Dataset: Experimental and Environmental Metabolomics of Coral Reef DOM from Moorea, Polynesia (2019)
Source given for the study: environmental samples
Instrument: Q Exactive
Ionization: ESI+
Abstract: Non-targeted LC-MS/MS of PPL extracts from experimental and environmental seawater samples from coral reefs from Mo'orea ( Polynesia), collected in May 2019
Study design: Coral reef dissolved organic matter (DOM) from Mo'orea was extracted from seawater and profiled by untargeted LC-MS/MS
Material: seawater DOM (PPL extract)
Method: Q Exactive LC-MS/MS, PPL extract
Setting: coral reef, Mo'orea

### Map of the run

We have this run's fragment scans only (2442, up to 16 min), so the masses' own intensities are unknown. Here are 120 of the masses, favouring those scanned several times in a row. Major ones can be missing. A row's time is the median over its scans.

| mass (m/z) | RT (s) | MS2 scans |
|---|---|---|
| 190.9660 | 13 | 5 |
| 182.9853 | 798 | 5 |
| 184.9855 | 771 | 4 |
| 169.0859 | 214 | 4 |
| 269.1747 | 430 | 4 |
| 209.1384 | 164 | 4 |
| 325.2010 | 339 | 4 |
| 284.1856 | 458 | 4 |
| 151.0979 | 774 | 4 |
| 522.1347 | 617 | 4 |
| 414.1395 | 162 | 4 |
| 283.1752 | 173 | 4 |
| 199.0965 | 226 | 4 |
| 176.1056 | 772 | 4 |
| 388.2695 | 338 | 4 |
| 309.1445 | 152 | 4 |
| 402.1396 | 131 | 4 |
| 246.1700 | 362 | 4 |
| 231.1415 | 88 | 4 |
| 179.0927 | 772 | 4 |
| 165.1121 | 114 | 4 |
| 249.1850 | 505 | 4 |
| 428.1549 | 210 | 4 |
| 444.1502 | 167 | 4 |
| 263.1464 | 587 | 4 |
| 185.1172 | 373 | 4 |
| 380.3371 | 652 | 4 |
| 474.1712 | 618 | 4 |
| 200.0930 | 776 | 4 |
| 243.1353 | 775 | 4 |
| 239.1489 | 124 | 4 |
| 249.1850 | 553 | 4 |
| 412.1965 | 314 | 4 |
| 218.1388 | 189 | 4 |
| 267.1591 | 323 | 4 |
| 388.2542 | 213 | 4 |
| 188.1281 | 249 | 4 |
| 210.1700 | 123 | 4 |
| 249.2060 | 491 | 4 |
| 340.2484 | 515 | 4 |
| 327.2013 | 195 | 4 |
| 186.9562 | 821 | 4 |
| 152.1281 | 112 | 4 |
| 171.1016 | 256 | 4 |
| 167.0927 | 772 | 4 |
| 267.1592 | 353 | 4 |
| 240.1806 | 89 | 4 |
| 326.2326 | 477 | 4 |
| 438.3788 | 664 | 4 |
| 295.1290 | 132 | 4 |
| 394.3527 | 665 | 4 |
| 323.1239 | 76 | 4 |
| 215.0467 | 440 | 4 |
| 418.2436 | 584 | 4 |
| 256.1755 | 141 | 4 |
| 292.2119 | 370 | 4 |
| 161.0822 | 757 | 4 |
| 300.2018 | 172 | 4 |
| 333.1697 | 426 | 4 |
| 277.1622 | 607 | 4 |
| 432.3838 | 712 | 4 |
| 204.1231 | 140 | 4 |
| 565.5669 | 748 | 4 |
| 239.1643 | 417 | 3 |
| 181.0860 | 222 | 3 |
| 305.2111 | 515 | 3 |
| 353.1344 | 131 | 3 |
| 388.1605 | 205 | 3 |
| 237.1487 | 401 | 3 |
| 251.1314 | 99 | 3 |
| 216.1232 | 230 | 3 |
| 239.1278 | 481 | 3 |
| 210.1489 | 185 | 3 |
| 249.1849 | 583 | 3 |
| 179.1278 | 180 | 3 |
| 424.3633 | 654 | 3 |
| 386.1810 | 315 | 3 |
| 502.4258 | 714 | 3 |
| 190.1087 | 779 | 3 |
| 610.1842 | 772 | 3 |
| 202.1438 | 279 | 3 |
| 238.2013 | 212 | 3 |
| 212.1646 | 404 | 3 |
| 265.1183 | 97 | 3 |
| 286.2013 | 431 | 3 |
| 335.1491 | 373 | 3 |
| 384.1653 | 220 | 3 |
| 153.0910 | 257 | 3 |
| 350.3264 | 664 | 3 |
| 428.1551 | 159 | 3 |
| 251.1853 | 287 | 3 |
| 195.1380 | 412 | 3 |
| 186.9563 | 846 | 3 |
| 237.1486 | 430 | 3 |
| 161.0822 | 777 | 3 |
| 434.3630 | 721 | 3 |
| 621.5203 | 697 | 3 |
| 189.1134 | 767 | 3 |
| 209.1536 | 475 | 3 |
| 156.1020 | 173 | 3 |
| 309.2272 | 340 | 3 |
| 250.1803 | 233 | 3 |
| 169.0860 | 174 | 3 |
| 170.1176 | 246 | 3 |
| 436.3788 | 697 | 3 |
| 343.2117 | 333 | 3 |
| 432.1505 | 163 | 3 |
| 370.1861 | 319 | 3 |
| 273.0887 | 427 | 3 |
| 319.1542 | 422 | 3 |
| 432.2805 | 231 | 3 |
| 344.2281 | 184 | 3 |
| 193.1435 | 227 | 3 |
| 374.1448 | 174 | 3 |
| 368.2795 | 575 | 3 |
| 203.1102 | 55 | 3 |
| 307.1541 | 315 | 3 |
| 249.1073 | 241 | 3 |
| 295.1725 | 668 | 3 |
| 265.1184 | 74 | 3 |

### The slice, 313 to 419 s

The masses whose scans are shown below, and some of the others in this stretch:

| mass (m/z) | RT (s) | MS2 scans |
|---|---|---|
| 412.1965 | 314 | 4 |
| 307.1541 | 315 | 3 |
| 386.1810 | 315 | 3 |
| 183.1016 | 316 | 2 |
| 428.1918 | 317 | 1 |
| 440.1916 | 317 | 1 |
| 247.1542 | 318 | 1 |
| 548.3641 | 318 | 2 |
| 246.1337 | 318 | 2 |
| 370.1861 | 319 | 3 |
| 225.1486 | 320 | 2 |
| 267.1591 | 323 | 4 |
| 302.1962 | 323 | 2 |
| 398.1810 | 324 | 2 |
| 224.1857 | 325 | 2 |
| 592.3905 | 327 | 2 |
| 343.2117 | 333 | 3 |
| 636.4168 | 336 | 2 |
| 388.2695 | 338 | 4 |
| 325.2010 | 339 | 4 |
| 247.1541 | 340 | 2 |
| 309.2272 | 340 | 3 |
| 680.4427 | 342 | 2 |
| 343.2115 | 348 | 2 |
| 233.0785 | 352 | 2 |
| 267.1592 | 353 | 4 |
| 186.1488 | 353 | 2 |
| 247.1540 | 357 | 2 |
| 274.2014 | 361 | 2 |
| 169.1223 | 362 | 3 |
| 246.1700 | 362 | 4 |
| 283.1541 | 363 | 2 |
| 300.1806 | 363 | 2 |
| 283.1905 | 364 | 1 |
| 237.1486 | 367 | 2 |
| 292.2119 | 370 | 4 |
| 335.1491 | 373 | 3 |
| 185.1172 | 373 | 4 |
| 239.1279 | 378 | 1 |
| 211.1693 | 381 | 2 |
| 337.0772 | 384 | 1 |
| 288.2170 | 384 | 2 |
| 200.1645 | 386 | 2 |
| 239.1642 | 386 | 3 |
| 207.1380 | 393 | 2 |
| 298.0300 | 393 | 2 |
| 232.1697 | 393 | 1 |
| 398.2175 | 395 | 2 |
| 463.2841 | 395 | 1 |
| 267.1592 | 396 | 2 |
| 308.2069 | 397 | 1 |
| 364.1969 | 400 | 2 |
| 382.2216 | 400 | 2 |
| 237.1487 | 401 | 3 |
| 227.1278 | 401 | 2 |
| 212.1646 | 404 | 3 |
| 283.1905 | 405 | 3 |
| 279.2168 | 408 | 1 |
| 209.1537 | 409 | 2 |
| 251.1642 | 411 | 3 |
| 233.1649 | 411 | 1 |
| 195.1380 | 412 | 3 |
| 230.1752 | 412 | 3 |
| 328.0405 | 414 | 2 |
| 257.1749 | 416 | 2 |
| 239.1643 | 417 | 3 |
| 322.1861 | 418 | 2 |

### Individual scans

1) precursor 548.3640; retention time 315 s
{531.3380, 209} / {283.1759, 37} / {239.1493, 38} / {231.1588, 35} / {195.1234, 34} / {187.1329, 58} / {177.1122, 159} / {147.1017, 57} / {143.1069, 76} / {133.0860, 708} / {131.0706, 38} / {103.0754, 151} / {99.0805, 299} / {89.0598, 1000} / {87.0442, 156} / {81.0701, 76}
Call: Ion C24H54NO12+, likely [M+NH4]+ of C24H50O12; structure open. (p = 0.99) Class: Organooxygen compounds.

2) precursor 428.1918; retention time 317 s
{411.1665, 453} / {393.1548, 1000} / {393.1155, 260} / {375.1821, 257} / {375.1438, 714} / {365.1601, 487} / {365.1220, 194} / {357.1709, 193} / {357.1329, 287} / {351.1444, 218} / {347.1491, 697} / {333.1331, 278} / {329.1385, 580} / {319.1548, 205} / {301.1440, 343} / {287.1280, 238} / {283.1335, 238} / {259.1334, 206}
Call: Ion C20H30NO9+, likely [M+NH4]+ of C20H26O9; structure open. (p = 0.96)

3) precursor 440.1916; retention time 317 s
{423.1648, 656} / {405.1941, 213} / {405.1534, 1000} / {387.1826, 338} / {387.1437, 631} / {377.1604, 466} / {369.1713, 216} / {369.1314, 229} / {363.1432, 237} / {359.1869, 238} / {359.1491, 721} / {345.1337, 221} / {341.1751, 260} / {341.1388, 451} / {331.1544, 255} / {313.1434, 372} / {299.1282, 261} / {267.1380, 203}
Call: Ion C21H30NO9+, likely [M+NH4]+ of C21H26O9; structure open. (p = 0.97)

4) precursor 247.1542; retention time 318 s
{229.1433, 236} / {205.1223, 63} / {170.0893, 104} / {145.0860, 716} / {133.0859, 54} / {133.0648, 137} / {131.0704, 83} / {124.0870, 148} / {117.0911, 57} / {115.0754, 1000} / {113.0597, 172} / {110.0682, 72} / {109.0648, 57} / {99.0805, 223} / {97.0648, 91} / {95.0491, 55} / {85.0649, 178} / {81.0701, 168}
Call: Ion C12H23O5+, likely [M+H]+ of C12H22O5; structure open. (p = 0.95)

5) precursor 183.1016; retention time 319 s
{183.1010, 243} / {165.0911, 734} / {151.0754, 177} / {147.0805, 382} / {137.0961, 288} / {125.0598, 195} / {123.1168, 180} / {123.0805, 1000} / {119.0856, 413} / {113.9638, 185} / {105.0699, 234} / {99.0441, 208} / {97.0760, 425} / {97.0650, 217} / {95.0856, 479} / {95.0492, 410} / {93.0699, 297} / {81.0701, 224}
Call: Composition C10H15O3+; not identified further. (p = 1.00)

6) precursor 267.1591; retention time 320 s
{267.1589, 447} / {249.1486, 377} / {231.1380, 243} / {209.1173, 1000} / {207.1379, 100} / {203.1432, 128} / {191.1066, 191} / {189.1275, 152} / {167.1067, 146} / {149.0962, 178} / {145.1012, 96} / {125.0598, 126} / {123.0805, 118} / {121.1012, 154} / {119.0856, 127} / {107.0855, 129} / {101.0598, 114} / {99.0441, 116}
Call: Composition C15H23O4+; not identified further. (p = 1.00)

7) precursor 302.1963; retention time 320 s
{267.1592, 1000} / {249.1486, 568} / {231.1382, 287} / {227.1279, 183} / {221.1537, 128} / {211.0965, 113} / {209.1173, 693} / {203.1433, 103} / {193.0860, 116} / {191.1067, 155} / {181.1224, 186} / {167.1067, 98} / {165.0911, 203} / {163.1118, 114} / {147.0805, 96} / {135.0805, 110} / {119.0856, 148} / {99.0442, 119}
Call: Composition C15H28NO5+; not identified further. (p = 1.00)

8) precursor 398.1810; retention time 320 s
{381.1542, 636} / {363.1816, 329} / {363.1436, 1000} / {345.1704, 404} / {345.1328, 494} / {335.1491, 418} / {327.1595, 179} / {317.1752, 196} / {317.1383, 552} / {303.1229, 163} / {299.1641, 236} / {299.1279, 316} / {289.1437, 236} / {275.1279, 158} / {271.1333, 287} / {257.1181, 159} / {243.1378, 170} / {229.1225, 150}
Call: Ion C19H28NO8+, likely [M+NH4]+ of C19H24O8; structure open. (p = 0.99)

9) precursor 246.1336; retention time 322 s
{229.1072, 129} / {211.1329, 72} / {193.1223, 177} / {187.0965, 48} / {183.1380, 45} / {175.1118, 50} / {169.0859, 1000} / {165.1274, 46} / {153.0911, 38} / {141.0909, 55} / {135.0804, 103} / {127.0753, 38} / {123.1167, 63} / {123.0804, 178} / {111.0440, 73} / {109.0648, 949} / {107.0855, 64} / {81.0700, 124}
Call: Ion C11H20NO5+, likely [M+NH4]+ of C11H16O5; structure open. (p = 0.99)

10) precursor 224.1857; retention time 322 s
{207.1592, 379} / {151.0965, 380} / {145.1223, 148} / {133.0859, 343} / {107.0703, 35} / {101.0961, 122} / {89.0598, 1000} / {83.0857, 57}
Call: [M+NH4]+ of C10H22O4: Triethylene glycol monobutyl ether, CCCCOCCOCCOCCO. (p = 0.96). Class: Organooxygen compounds.
Candidates for C10H22O4 [M+NH4]+, with the chance of each: Triethylene glycol monobutyl ether, CCCCOCCOCCOCCO 96% | none of these 4%

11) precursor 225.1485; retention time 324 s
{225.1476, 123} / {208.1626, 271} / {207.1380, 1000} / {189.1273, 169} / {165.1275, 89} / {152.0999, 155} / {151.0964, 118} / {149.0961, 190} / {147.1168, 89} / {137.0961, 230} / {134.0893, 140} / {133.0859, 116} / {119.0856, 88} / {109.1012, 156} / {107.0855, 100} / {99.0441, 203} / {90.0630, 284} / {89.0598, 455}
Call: Composition C13H21O3+; not identified further. (p = 1.00)

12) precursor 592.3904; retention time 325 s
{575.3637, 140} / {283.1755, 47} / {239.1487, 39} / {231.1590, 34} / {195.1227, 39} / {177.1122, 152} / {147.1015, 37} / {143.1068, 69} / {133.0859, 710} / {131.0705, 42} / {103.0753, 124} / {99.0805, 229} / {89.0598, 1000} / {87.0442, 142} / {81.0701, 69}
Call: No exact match. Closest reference: dodecaethylene glycol, OCCOCCOCCOCCOCCOCCOCCOCCOCCOCCOCCOCCO ([M+NH4]+ 564.3590), shifted by +28.0313 (+C2H4). (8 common, 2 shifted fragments) Formula C26H54O13, [M+NH4]+. The scaffold is a hypothesis.

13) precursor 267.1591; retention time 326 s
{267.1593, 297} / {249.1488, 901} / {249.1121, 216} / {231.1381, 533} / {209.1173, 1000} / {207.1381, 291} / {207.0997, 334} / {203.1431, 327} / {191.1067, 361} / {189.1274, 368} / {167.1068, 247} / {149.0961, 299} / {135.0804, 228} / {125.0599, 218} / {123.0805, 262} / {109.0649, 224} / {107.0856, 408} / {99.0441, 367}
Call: Composition C15H23O4+; not identified further. (p = 1.00)

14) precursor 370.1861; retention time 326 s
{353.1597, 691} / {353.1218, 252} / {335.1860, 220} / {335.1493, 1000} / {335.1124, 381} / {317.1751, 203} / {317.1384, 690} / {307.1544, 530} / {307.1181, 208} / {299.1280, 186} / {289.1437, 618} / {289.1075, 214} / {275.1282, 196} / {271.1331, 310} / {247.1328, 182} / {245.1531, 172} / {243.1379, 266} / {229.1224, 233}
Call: Ion C18H28NO7+, likely [M+NH4]+ of C18H24O7; structure open. (p = 0.99)

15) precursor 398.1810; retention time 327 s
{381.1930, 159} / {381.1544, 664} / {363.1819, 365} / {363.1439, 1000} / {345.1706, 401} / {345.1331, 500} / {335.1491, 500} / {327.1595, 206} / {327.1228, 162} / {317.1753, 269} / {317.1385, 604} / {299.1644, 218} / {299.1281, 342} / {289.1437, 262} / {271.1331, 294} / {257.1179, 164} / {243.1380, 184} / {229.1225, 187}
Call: Ion C19H28NO8+, likely [M+NH4]+ of C19H24O8; structure open. (p = 0.98)

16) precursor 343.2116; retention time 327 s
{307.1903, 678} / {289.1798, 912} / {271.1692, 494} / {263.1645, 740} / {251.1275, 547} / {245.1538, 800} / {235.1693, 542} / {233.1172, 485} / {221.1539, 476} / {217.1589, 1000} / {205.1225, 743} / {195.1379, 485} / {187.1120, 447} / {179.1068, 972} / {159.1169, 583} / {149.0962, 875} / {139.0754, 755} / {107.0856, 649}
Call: Composition C18H31O6+; not identified further. (p = 1.00)

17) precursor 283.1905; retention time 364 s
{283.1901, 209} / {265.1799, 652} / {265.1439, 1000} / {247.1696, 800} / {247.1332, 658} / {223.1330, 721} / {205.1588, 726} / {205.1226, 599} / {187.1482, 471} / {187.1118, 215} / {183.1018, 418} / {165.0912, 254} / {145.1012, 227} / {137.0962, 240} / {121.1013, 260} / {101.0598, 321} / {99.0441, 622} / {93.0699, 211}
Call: Precursor loses H2O to 265.1799, 2 H2O to 247.1696. Ion C16H27O4+, likely [M+H]+ of C16H26O4; structure open. (p = 0.91)

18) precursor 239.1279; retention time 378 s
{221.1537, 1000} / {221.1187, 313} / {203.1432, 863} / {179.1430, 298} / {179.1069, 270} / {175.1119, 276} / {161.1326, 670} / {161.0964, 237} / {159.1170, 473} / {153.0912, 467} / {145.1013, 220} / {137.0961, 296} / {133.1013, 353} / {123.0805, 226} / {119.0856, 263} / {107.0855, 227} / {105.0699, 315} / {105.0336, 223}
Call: Precursor loses C2H4O2 to 179.1069, CH2O2 + H2O to 175.1119, C5H8O4 to 107.0855. Ion C13H19O4+, likely [M+H]+ of C13H18O4; structure open. (p = 0.85)

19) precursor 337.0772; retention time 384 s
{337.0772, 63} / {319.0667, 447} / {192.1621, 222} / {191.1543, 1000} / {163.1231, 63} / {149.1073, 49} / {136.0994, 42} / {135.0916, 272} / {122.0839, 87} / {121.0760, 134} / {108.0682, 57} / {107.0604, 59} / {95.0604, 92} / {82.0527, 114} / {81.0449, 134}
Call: Precursor loses H2O to 319.0667. Low-mass fragments fit 135.0916 C8H11N2+, 121.0760 C7H9N2+, 107.0604 C6H7N2+, 95.0604 C5H7N2+, 81.0449 C4H5N2+. No confident formula. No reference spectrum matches.

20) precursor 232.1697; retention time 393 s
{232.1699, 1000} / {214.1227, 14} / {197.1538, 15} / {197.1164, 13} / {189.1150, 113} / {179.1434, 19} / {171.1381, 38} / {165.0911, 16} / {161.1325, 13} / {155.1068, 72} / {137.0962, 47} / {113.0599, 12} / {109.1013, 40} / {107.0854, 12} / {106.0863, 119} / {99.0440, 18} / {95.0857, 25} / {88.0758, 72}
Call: Tentative composition C15H22NO+. (p = 0.67)

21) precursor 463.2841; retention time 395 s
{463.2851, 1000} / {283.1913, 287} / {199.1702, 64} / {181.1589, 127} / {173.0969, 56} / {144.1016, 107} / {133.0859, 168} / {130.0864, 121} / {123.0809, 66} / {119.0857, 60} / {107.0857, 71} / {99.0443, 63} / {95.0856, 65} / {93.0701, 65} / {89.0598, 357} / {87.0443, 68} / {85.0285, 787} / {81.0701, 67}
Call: Low-mass fragments fit 144.1016 C7H14NO2+, 133.0859 C6H13O3+, 130.0864 C6H12NO2+, 89.0598 C4H9O2+, 85.0285 C4H5O2+. Commonly read as 133.0859 (polyethylene glycol unit), 89.0598 (polyethylene glycol unit), though other structures fit. Ranked ion formulas (unconfirmed): C22H43N2O6S+, score 0.10. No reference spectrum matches.

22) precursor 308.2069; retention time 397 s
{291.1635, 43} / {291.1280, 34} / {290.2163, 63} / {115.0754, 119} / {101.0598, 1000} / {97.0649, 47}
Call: Tentative composition C14H30NO6+. (p = 0.63)

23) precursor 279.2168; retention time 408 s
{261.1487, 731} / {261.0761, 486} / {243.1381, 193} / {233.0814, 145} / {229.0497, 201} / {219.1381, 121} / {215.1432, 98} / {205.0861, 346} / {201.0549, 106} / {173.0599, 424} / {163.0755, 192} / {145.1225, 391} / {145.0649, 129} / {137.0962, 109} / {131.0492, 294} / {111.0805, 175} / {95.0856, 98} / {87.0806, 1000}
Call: Ion C14H31O5+, likely [M+H]+ of C14H30O5; structure open. Much of the strong signal is not assigned to this ion.

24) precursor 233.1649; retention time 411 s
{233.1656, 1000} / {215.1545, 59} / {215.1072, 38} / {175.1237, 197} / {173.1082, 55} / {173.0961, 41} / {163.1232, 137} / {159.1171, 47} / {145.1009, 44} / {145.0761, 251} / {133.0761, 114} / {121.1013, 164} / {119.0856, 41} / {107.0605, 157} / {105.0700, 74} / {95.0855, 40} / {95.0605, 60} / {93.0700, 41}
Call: Precursor loses H2O to 215.1545. Tentative composition C14H21N2O+. (p = 0.72)

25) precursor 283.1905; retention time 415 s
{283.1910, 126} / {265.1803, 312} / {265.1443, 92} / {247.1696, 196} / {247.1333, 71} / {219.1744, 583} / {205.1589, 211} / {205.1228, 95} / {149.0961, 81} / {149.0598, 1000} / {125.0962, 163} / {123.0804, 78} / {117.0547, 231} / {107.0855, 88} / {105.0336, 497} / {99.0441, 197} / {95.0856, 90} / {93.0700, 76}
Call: Ion C16H27O4+, likely [M+H]+ of C16H26O4; structure open. (p = 0.89)

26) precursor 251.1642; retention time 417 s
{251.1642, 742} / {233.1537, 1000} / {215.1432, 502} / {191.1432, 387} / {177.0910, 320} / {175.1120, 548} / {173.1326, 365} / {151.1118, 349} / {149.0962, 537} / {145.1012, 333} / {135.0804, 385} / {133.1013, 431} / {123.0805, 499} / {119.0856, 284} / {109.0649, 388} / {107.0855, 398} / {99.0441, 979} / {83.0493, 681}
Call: Ion C15H23O3+, likely [M+H]+ of C15H22O3; structure open. (p = 0.85)

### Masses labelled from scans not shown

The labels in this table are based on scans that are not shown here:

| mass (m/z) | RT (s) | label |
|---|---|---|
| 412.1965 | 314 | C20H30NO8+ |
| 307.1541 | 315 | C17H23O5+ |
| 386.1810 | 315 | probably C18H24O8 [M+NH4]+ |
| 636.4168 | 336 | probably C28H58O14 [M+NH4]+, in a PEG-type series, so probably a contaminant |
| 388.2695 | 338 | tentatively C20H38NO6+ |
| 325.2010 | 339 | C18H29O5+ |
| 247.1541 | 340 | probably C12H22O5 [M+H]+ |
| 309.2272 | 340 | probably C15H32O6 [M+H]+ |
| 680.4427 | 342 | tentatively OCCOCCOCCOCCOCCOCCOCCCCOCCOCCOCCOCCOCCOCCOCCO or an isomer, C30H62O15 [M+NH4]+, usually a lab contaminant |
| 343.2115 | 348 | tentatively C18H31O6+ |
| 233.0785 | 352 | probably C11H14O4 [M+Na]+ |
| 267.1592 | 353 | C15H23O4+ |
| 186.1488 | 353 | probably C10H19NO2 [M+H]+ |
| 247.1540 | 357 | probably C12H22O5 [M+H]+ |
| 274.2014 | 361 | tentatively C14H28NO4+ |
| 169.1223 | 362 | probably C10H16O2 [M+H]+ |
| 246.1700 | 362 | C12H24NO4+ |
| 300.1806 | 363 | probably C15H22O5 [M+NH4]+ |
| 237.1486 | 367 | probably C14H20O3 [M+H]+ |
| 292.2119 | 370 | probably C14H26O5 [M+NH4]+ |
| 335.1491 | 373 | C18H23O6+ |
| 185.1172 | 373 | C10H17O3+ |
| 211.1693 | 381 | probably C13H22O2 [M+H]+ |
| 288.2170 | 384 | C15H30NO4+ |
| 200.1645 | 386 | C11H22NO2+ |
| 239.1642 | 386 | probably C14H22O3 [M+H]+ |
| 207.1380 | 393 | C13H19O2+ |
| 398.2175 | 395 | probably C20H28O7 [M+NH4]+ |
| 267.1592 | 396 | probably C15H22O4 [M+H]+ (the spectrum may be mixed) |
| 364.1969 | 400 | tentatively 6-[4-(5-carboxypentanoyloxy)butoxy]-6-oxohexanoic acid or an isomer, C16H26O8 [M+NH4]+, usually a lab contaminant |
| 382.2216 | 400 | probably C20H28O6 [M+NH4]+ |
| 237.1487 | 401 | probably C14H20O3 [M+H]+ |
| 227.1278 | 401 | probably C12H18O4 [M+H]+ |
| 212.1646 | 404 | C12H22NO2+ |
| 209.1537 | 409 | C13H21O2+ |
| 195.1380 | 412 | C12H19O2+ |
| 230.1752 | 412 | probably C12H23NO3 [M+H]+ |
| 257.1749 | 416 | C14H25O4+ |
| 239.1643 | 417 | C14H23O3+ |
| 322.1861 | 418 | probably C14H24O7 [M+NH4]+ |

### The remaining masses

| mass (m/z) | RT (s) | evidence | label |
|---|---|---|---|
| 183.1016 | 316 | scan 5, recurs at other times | C10H15O3+ (perhaps background, or a peak's tail) |
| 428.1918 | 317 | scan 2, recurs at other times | probably C20H26O9 [M+NH4]+ (perhaps background, or a peak's tail) |
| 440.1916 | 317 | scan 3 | probably C21H26O9 [M+NH4]+ |
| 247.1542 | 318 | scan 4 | probably C12H22O5 [M+H]+ |
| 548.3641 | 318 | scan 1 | probably C24H50O12 [M+NH4]+, in a PEG-type series, so probably a contaminant |
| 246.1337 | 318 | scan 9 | probably C11H16O5 [M+NH4]+ |
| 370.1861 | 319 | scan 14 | probably C18H24O7 [M+NH4]+ |
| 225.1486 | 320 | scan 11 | C13H21O3+ |
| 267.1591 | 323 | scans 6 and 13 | C15H23O4+ |
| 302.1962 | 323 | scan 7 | C15H28NO5+ |
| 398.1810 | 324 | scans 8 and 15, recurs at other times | probably C19H24O8 [M+NH4]+ (perhaps background, or a peak's tail) |
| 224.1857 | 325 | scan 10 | Triethylene glycol monobutyl ether, C10H22O4 [M+NH4]+, usually a lab contaminant |
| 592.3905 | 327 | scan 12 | probably C26H54O13 [M+NH4]+, in a PEG-type series, so probably a contaminant |
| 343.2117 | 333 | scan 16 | C18H31O6+ |
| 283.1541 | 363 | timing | probably [M+H]+ of the molecule that gives 300.1806 (C15H22O5) |
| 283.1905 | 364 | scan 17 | probably C16H26O4 [M+H]+ |
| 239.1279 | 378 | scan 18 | probably C13H18O4 [M+H]+ |
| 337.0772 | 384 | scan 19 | unassigned |
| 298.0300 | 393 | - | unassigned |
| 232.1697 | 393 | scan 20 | tentatively C15H22NO+ |
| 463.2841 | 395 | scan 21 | unassigned |
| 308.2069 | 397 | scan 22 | tentatively C14H30NO6+ |
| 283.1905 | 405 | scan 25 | probably C16H26O4 [M+H]+ |
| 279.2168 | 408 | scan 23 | probably C14H30O5 [M+H]+ (the spectrum may be mixed) |
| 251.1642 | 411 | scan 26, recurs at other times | probably C15H22O3 [M+H]+ (perhaps background, or a peak's tail) |
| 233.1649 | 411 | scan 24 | tentatively C14H21N2O+ |
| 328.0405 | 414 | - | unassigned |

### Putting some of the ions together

- At 363 s, 2 masses probably come from one molecule, C15H22O5: 300.1806 [M+NH4]+ and 283.1541 [M+H]+.